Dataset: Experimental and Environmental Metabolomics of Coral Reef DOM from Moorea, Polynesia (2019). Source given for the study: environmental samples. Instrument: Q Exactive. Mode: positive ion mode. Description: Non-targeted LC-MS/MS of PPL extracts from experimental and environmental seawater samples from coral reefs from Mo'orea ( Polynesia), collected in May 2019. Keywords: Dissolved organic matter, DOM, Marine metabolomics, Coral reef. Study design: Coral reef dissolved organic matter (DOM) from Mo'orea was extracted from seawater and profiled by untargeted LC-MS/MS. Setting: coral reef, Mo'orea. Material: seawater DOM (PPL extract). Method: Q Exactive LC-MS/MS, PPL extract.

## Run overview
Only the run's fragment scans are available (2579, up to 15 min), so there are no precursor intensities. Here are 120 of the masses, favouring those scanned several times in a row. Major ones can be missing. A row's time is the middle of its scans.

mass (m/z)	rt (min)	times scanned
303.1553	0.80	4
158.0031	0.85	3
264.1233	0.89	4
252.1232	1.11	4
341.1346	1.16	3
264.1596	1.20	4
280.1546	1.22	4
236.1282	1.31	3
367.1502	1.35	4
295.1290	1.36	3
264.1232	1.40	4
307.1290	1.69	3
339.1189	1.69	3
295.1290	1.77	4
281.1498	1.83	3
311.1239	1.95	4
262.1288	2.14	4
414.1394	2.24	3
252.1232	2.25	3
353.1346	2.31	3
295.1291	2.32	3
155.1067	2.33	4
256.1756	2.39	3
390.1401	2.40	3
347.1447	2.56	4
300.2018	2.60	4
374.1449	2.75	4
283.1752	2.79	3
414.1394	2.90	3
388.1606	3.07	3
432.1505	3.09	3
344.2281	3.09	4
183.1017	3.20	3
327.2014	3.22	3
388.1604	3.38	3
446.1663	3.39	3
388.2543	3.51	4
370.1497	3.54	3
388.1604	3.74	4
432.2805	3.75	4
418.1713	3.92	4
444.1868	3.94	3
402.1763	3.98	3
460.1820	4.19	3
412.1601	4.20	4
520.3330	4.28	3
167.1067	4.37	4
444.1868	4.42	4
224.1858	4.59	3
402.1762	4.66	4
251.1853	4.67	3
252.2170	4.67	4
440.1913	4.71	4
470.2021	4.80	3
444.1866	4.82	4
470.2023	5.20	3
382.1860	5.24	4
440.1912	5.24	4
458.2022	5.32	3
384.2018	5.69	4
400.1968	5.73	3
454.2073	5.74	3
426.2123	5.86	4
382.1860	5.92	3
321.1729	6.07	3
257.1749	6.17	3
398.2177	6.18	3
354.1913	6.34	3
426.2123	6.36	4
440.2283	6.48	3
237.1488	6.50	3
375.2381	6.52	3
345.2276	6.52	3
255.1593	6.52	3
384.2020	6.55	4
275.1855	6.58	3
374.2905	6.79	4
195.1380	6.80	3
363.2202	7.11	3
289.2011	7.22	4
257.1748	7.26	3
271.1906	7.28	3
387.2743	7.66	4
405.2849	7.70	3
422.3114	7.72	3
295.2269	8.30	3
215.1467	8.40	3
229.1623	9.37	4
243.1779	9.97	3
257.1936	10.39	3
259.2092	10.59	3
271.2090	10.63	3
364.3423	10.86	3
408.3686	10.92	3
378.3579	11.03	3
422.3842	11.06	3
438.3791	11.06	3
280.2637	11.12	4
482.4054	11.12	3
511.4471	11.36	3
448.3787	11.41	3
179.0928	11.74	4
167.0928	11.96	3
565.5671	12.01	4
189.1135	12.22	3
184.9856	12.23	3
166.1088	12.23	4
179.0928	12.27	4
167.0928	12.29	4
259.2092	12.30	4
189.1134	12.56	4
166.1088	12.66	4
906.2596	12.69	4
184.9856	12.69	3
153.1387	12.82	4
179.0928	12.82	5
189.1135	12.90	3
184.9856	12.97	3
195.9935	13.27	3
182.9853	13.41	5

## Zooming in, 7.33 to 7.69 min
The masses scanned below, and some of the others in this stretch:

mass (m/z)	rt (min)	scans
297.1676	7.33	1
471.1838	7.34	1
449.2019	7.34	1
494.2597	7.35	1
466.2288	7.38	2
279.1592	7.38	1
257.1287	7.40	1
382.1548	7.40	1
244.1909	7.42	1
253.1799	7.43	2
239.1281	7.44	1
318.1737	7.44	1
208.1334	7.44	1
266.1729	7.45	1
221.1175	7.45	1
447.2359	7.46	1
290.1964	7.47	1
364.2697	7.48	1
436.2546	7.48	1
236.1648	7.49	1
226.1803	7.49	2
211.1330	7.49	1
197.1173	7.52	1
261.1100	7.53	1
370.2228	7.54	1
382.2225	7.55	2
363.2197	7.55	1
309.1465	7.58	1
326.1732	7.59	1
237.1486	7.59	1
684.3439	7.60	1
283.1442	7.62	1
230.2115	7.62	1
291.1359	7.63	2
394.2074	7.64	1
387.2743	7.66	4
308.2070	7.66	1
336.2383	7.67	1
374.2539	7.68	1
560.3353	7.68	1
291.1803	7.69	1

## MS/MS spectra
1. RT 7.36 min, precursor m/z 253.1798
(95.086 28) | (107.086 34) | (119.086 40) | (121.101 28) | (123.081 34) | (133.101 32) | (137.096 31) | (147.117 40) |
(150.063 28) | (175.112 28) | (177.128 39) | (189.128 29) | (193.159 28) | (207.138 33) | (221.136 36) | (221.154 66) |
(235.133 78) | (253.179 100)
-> Ion formula C15H25O3+; adduct and structure open. Confidence 1.00.
Peaks:
- 95.086 = C7H11+
- 107.086 = C8H11+
- 119.086 = C9H11+
- 121.101 = C9H13+
- 123.081 = C8H11O+
- 133.101 = C10H13+
- 137.096 = C9H13O+
- 147.117 = C11H15+
- 175.112 = C12H15O+
- 177.128 = C12H17O+
- 189.128 = C13H17O+
- 193.159 = C13H21O+
- 207.138 = C13H19O2+
- 221.154 = C14H21O2+
- 253.179 = C15H25O3+ precursor

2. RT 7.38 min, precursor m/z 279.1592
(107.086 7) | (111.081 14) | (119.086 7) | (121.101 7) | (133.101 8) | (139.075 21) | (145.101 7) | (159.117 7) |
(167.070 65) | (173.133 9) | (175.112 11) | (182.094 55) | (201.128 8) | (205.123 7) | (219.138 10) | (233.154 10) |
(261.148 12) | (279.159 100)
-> Ion formula C16H23O4+; adduct and structure open. Confidence 1.00.
Peaks:
- 107.086 = C8H11+
- 111.081 = C7H11O+
- 119.086 = C9H11+
- 121.101 = C9H13+
- 133.101 = C10H13+
- 139.075 = C8H11O2+
- 145.101 = C11H13+
- 159.117 = C12H15+
- 167.070 = C9H11O3+
- 173.133 = C13H17+
- 175.112 = C12H15O+
- 182.094 = C10H14O3+•
- 201.128 = C14H17O+
- 205.123 = C13H17O2+
- 219.138 = C14H19O2+
- 233.154 = C15H21O2+
- 261.148 = C16H21O3+
- 279.159 = C16H23O4+ precursor

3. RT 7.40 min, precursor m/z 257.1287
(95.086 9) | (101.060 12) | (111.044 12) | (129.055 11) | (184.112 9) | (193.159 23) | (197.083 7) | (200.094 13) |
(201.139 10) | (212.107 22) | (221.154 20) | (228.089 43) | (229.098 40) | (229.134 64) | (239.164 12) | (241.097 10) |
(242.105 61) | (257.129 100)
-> Ion formula C15H17N2O2+; adduct and structure open. Confidence 1.00.
Peaks:
- 95.086 = C7H11+
- 101.060 = C5H9O2+
- 111.044 = C6H7O2+
- 184.112 = C13H14N+
- 197.083 = C13H11NO+•
- 200.094 = C12H12N2O+•
- 201.139 = C13H17N2+
- 212.107 = C14H14NO+
- 228.089 = C13H12N2O2+•
- 229.098 = C13H13N2O2+
- 229.134 = C14H17N2O+
- 241.097 = C14H13N2O2+
- 242.105 = C14H14N2O2+•
- 257.129 = C15H17N2O2+ precursor

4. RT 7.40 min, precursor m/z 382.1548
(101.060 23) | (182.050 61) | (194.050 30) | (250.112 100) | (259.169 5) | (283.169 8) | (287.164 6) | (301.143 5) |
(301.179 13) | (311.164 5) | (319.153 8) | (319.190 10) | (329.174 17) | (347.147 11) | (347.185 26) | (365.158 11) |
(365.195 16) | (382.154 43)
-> [M+H]+ of C16H23N5O4S; best candidate, uncertain: CSc1nc(NCC=C(C)C)c2ncn(C3OC(CO)C(O)C3O)c2n1. Confidence 0.69.
Candidates for C16H23N5O4S [M+H]+, with the chance of each:
- 0.69 CSc1nc(NCC=C(C)C)c2ncn(C3OC(CO)C(O)C3O)c2n1
- 0.31 not listed
Peaks:
- 101.060 = C5H9O2+
- 182.050 = C6H8N5S+
- 194.050 = C7H8N5S+
- 250.112 = C11H16N5S+
- 382.154 = C16H24N5O4S+ precursor

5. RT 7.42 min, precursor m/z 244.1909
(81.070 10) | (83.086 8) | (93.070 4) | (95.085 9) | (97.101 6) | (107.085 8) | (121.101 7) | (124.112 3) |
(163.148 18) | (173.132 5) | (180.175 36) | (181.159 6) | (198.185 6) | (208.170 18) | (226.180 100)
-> Ion C13H26NO3+, likely [M+H]+ of C13H25NO3; structure open. Confidence 0.99.
Candidates for C13H25NO3 [M+H]+, with the chance of each:
- 0.21 13-amino-13-oxotridecanoic acid, NC(=O)CCCCCCCCCCCC(=O)O (in silico)
- 0.79 not listed
Peaks:
- 81.070 = C6H9+
- 83.086 = C6H11+
- 93.070 = C7H9+
- 95.085 = C7H11+
- 97.101 = C7H13+
- 107.085 = C8H11+
- 121.101 = C9H13+
- 163.148 = C12H19+
- 173.132 = C13H17+
- 180.175 = C12H22N+
- 181.159 = C12H21O+
- 198.185 = C12H24NO+
- 208.170 = C13H22NO+
- 226.180 = C13H24NO2+

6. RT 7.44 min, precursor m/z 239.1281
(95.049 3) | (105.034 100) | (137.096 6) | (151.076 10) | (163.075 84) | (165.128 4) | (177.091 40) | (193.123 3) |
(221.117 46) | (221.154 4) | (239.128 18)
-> Ion C13H19O4+, likely [M+H]+ of C13H18O4; structure open. Confidence 0.91.
Peaks:
- 105.034 = C7H5O+
- 137.096 = C9H13O+
- 151.076 = C9H11O2+
- 163.075 = C10H11O2+
- 177.091 = C11H13O2+
- 221.117 = C13H17O3+
- 239.128 = C13H19O4+ precursor

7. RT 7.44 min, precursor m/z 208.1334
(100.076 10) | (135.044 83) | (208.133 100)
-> Ion formula C12H18NO2+; adduct and structure open. Confidence 1.00.
Peaks:
- 100.076 = C5H10NO+
- 135.044 = C8H7O2+
- 208.133 = C12H18NO2+ precursor

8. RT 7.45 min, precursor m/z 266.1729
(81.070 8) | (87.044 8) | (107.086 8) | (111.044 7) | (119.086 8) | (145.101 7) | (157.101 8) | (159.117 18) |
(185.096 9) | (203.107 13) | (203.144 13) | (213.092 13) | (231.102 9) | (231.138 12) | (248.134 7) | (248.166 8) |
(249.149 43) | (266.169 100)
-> Appears at about the same time as scan 5, and together they fit one molecule, C13H25NO3, as [M+H]+ there and [M+Na]+ here. That would make the ion C13H25NNaO3+.

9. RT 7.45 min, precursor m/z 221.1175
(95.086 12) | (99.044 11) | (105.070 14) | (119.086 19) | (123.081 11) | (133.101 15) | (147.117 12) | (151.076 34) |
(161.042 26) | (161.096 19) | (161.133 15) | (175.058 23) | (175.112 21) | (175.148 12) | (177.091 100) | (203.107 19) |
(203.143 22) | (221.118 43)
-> Comes out with scan 6, and the two masses fit one molecule, C13H18O4, as [M+H]+ there and [M+H-H2O]+ here. That would make the ion C13H17O3+.
Peaks:
- 95.086 = C7H11+
- 99.044 = C5H7O2+
- 105.070 = C8H9+
- 119.086 = C9H11+
- 123.081 = C8H11O+
- 133.101 = C10H13+
- 147.117 = C11H15+
- 151.076 = C9H11O2+
- 161.096 = C11H13O+
- 175.112 = C12H15O+
- 177.091 = C11H13O2+
- 203.107 = C13H15O2+
- 221.118 = C13H17O3+ precursor

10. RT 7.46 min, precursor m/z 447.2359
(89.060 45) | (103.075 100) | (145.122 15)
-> Ion C23H36NaO7+, likely [M+Na]+ of C23H36O7; structure open. Another ion of the same compound would help confirm this. Confidence 0.82.
Peaks:
- 89.060 = C4H9O2+
- 103.075 = C5H11O2+
- 145.122 = C8H17O2+

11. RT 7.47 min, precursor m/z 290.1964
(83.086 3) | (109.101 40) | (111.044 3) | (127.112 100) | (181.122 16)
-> Ion formula C14H28NO5+; adduct and structure open. Confidence 0.97.
Peaks:
- 109.101 = C8H13+
- 127.112 = C8H15O+
- 181.122 = C11H17O2+

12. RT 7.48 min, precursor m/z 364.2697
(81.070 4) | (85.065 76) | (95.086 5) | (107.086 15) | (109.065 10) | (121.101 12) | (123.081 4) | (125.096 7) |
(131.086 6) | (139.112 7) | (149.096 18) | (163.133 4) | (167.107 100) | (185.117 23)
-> Ion C18H38NO6+, likely [M+NH4]+ of C18H34O6; structure open. Confidence 0.99.
Peaks:
- 85.065 = C5H9O+
- 95.086 = C7H11+
- 107.086 = C8H11+
- 109.065 = C7H9O+
- 121.101 = C9H13+
- 123.081 = C8H11O+
- 125.096 = C8H13O+
- 131.086 = C10H11+
- 139.112 = C9H15O+
- 149.096 = C10H13O+
- 163.133 = C8H19O3+
- 167.107 = C10H15O2+
- 185.117 = C10H17O3+

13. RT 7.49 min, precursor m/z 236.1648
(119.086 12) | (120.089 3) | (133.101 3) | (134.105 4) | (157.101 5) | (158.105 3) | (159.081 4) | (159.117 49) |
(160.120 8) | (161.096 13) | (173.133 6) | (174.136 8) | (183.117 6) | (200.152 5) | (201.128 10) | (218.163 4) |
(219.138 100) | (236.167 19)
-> Ion C14H22NO2+, likely [M+NH4]+ of C14H18O2; structure open. Confidence 0.90.
Peaks:
- 119.086 = C9H11+
- 157.101 = C12H13+
- 159.117 = C12H15+
- 161.096 = C11H13O+
- 173.133 = C13H17+
- 183.117 = C14H15+
- 201.128 = C14H17O+
- 219.138 = C14H19O2+
- 236.167 = C14H22NO2+ precursor

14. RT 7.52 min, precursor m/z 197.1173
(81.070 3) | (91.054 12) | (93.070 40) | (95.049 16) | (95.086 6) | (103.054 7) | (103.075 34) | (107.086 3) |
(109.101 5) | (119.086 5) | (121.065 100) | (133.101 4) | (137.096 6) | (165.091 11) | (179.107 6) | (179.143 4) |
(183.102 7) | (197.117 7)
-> Ion formula C11H17O3+; adduct and structure open. Confidence 1.00.
Peaks:
- 91.054 = C7H7+
- 93.070 = C7H9+
- 95.049 = C6H7O+
- 95.086 = C7H11+
- 103.054 = C8H7+
- 103.075 = C5H11O2+
- 109.101 = C8H13+
- 119.086 = C9H11+
- 121.065 = C8H9O+
- 133.101 = C10H13+
- 137.096 = C9H13O+
- 165.091 = C10H13O2+
- 179.107 = C11H15O2+
- 183.102 = C10H15O3+
- 197.117 = C11H17O3+ precursor

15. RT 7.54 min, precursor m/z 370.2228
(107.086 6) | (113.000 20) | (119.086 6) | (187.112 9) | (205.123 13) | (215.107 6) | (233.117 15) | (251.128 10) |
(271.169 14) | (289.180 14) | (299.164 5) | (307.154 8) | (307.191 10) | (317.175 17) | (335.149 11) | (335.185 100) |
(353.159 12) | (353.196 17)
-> Ion C19H32NO6+, likely [M+NH4]+ of C19H28O6; structure open. Confidence 0.94.
Peaks:
- 107.086 = C8H11+
- 119.086 = C9H11+
- 187.112 = C13H15O+
- 205.123 = C13H17O2+
- 251.128 = C14H19O4+
- 271.169 = C18H23O2+
- 289.180 = C18H25O3+
- 299.164 = C19H23O3+
- 307.154 = C17H23O5+
- 307.191 = C18H27O4+
- 317.175 = C19H25O4+
- 335.185 = C19H27O5+
- 353.196 = C19H29O6+

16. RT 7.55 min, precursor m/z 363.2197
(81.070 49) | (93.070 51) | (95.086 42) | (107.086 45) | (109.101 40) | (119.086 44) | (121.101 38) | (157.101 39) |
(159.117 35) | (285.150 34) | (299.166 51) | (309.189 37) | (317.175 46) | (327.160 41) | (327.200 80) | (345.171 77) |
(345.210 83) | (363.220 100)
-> Ion formula probably C18H35O5S+. The call may need more than this one scan. Confidence 0.52.
Peaks:
- 81.070 = C6H9+
- 93.070 = C7H9+
- 95.086 = C7H11+
- 107.086 = C8H11+
- 109.101 = C8H13+
- 119.086 = C9H11+
- 121.101 = C9H13+
- 157.101 = C12H13+
- 159.117 = C12H15+
- 309.189 = C18H29O2S+
- 327.200 = C18H31O3S+
- 345.210 = C18H33O4S+
- 363.220 = C18H35O5S+ precursor

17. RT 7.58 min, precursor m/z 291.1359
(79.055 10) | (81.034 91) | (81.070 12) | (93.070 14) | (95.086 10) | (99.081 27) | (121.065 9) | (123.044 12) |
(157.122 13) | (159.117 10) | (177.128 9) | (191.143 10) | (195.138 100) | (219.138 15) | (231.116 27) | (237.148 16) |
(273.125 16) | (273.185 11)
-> Formula candidates: C13H24O5P+ 0.26. Neutral losses: H2O to 273.125. By mass alone: 159.117 C12H15+, 157.122 C9H17O2+, 123.044 C7H7O2+, 121.065 C8H9O+, 99.081 C6H11O+, 95.086 C7H11+, 93.070 C7H9+, 81.070 C6H9+, 81.034 C5H5O+, 79.055 C6H7+.

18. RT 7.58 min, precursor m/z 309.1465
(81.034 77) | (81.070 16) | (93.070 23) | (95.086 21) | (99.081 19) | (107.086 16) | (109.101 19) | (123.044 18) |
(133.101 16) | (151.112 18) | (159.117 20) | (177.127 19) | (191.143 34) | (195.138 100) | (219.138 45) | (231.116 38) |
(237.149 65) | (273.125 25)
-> Ion formula C18H22NaO3+; adduct and structure open. Another ion of the same compound would help confirm this. Confidence 0.92.
Peaks:
- 81.034 = C5H5O+
- 81.070 = C6H9+
- 93.070 = C7H9+
- 95.086 = C7H11+
- 99.081 = C6H11O+
- 107.086 = C8H11+
- 109.101 = C8H13+
- 123.044 = C7H7O2+
- 133.101 = C10H13+
- 151.112 = C10H15O+
- 159.117 = C12H15+
- 177.127 = C12H17O+
- 191.143 = C13H19O+
- 195.138 = C12H19O2+
- 219.138 = C14H19O2+
- 237.149 = C14H21O3+

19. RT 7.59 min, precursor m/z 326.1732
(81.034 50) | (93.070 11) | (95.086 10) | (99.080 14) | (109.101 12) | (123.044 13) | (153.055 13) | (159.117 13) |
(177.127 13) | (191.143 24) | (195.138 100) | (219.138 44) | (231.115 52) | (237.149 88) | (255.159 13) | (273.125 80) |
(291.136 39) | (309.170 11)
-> Ion formula probably C18H25NNaO3+. Another ion of the same compound would help confirm this. Confidence 0.81.
Peaks:
- 81.034 = C5H5O+
- 93.070 = C7H9+
- 95.086 = C7H11+
- 99.080 = C6H11O+
- 109.101 = C8H13+
- 123.044 = C7H7O2+
- 153.055 = C8H9O3+
- 159.117 = C12H15+
- 177.127 = C12H17O+
- 191.143 = C13H19O+
- 195.138 = C12H19O2+
- 219.138 = C14H19O2+
- 237.149 = C14H21O3+
- 255.159 = C15H22NNaO+•
- 309.170 = C18H24NNaO2+•

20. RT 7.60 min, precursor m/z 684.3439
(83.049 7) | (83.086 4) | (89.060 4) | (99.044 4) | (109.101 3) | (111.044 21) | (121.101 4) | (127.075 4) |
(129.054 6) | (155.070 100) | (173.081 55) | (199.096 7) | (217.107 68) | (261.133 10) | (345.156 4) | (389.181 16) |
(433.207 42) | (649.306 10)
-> Ion formula C30H54NO16+; adduct and structure open. Confidence 0.99.
Peaks:
- 83.049 = C5H7O+
- 111.044 = C6H7O2+
- 121.101 = C9H13+
- 127.075 = C7H11O2+
- 129.054 = C6H9O3+
- 155.070 = C8H11O3+
- 173.081 = C8H13O4+
- 217.107 = C10H17O5+
- 261.133 = C12H21O6+
- 389.181 = C18H29O9+
- 433.207 = C20H33O10+
- 649.306 = C30H49O15+

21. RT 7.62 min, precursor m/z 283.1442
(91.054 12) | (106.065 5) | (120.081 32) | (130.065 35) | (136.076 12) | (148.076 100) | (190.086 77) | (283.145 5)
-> Ion C17H19N2O2+, likely [M+H]+ of C17H18N2O2; structure open. Confidence 0.97.
Candidates for C17H18N2O2 [M+H]+, with the chance of each:
- 0.06 N-phenyl-3-[(2-phenylacetyl)amino]propanamide, O=C(Cc1ccccc1)NCCC(=O)Nc1ccccc1
- 0.04 Nc1ccccc1C(=O)CCNC(=O)Cc1ccccc1 (in silico)
- 0.90 not listed
Peaks:
- 91.054 = C7H7+
- 106.065 = C7H8N+
- 120.081 = C8H10N+
- 130.065 = C9H8N+
- 136.076 = C8H10NO+
- 148.076 = C9H10NO+
- 190.086 = C11H12NO2+
- 283.145 = C17H19N2O2+ precursor

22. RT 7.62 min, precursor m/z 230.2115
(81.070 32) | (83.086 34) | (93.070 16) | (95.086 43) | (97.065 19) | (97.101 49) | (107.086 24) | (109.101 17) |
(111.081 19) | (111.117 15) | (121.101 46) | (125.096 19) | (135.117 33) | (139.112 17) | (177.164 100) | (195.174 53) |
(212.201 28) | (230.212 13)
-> Ion formula C13H28NO2+; adduct and structure open. Confidence 0.99. Likely class: Fatty Acyls.
Peaks:
- 81.070 = C6H9+
- 83.086 = C6H11+
- 93.070 = C7H9+
- 95.086 = C7H11+
- 97.065 = C6H9O+
- 97.101 = C7H13+
- 107.086 = C8H11+
- 109.101 = C8H13+
- 111.081 = C7H11O+
- 111.117 = C8H15+
- 121.101 = C9H13+
- 125.096 = C8H13O+
- 135.117 = C10H15+
- 177.164 = C13H21+
- 195.174 = C13H23O+
- 212.201 = C13H26NO+
- 230.212 = C13H28NO2+ precursor

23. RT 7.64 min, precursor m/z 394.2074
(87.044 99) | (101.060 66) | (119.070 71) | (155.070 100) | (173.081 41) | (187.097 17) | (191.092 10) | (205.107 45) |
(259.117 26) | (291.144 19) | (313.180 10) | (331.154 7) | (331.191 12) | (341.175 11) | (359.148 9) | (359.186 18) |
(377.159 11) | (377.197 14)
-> Ion C17H32NO9+, likely [M+NH4]+ of C17H28O9; structure open. Confidence 0.99.
Peaks:
- 87.044 = C4H7O2+
- 101.060 = C5H9O2+
- 119.070 = C5H11O3+
- 155.070 = C8H11O3+
- 173.081 = C8H13O4+
- 187.097 = C9H15O4+
- 191.092 = C8H15O5+
- 205.107 = C9H17O5+
- 259.117 = C12H19O6+
- 291.144 = C13H23O7+

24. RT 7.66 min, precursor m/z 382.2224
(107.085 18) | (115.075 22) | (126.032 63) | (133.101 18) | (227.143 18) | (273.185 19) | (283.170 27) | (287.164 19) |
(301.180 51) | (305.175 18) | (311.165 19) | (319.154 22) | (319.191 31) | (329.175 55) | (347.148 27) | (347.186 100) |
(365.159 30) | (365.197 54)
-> Ion C20H32NO6+, likely [M+NH4]+ of C20H28O6; structure open. Confidence 0.97.
Peaks:
- 107.085 = C8H11+
- 115.075 = C6H11O2+
- 126.032 = C6H6O3+•
- 133.101 = C10H13+
- 273.185 = C18H25O2+
- 283.170 = C19H23O2+
- 287.164 = C18H23O3+
- 301.180 = C19H25O3+
- 305.175 = C18H25O4+
- 311.165 = C20H23O3+
- 319.154 = C18H23O5+
- 319.191 = C19H27O4+
- 329.175 = C20H25O4+
- 347.186 = C20H27O5+
- 365.197 = C20H29O6+

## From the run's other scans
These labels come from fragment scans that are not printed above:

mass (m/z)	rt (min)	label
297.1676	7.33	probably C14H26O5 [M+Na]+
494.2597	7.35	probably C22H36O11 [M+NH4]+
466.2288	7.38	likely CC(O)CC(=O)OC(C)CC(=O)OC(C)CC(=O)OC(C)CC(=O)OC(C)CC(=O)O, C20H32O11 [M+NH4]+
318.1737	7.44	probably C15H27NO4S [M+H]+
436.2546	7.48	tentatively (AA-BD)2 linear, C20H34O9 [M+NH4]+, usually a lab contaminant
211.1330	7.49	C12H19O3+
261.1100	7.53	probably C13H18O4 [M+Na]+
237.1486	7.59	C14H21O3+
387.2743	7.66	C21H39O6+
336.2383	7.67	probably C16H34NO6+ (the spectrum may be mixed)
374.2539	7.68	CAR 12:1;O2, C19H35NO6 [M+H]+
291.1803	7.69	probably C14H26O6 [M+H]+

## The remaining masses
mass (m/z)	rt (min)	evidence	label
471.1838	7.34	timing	probably [M+Na]+ of the molecule that gives 466.2288 (C20H32O11)
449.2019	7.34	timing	probably [M+H]+ of the molecule that gives 466.2288 (C20H32O11)
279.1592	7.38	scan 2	C16H23O4+
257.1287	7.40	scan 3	C15H17N2O2+
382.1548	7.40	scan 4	tentatively CSc1nc(NCC=C(C)C)c2ncn(C3OC(CO)C(O)C3O)c2n1, C16H23N5O4S [M+H]+
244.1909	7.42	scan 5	probably C13H25NO3 [M+H]+
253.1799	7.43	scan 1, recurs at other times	C15H25O3+ (perhaps background, or a peak's tail)
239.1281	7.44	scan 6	probably C13H18O4 [M+H]+
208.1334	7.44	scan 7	C12H18NO2+
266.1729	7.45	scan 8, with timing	probably [M+Na]+ of the molecule that gives 244.1909 (C13H25NO3)
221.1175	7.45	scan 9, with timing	probably [M+H-H2O]+ of the molecule that gives 239.1281 (C13H18O4)
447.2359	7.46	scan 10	probably C23H36O7 [M+Na]+
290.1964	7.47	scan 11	C14H28NO5+
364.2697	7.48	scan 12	probably C18H34O6 [M+NH4]+
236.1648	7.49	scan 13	probably C14H18O2 [M+NH4]+
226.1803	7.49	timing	probably [M+H-H2O]+ of the molecule that gives 244.1909 (C13H25NO3)
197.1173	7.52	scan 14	C11H17O3+
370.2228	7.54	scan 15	probably C19H28O6 [M+NH4]+
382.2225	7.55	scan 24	probably C20H28O6 [M+NH4]+
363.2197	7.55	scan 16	tentatively C18H35O5S+
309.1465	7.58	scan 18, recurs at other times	probably C18H22NaO3+ (perhaps background, or a peak's tail)
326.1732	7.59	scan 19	tentatively C18H25NNaO3+
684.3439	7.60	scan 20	C30H54NO16+
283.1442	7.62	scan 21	probably C17H18N2O2 [M+H]+
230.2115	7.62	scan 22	C13H28NO2+
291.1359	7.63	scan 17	unlabelled
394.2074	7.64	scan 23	probably C17H28O9 [M+NH4]+
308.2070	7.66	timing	probably [M+NH4]+ of the molecule that gives 291.1803 (C14H26O6)
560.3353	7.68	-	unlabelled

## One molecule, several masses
- At 7.38 min, 3 masses probably come from one molecule, likely CC(O)CC(=O)OC(C)CC(=O)OC(C)CC(=O)OC(C)CC(=O)OC(C)CC(=O)O (C20H32O11): 466.2288 [M+NH4]+, 449.2019 [M+H]+ and 471.1838 [M+Na]+.
- At 7.42 min, 3 masses probably come from one molecule, C13H25NO3: 244.1909 [M+H]+, 266.1729 [M+Na]+ and 226.1803 [M+H-H2O]+.
- At 7.44 min, 2 masses probably come from one molecule, C13H18O4: 239.1281 [M+H]+ and 221.1175 [M+H-H2O]+.
- At 7.69 min, 2 masses probably come from one molecule, C14H26O6: 291.1803 [M+H]+ and 308.2070 [M+NH4]+.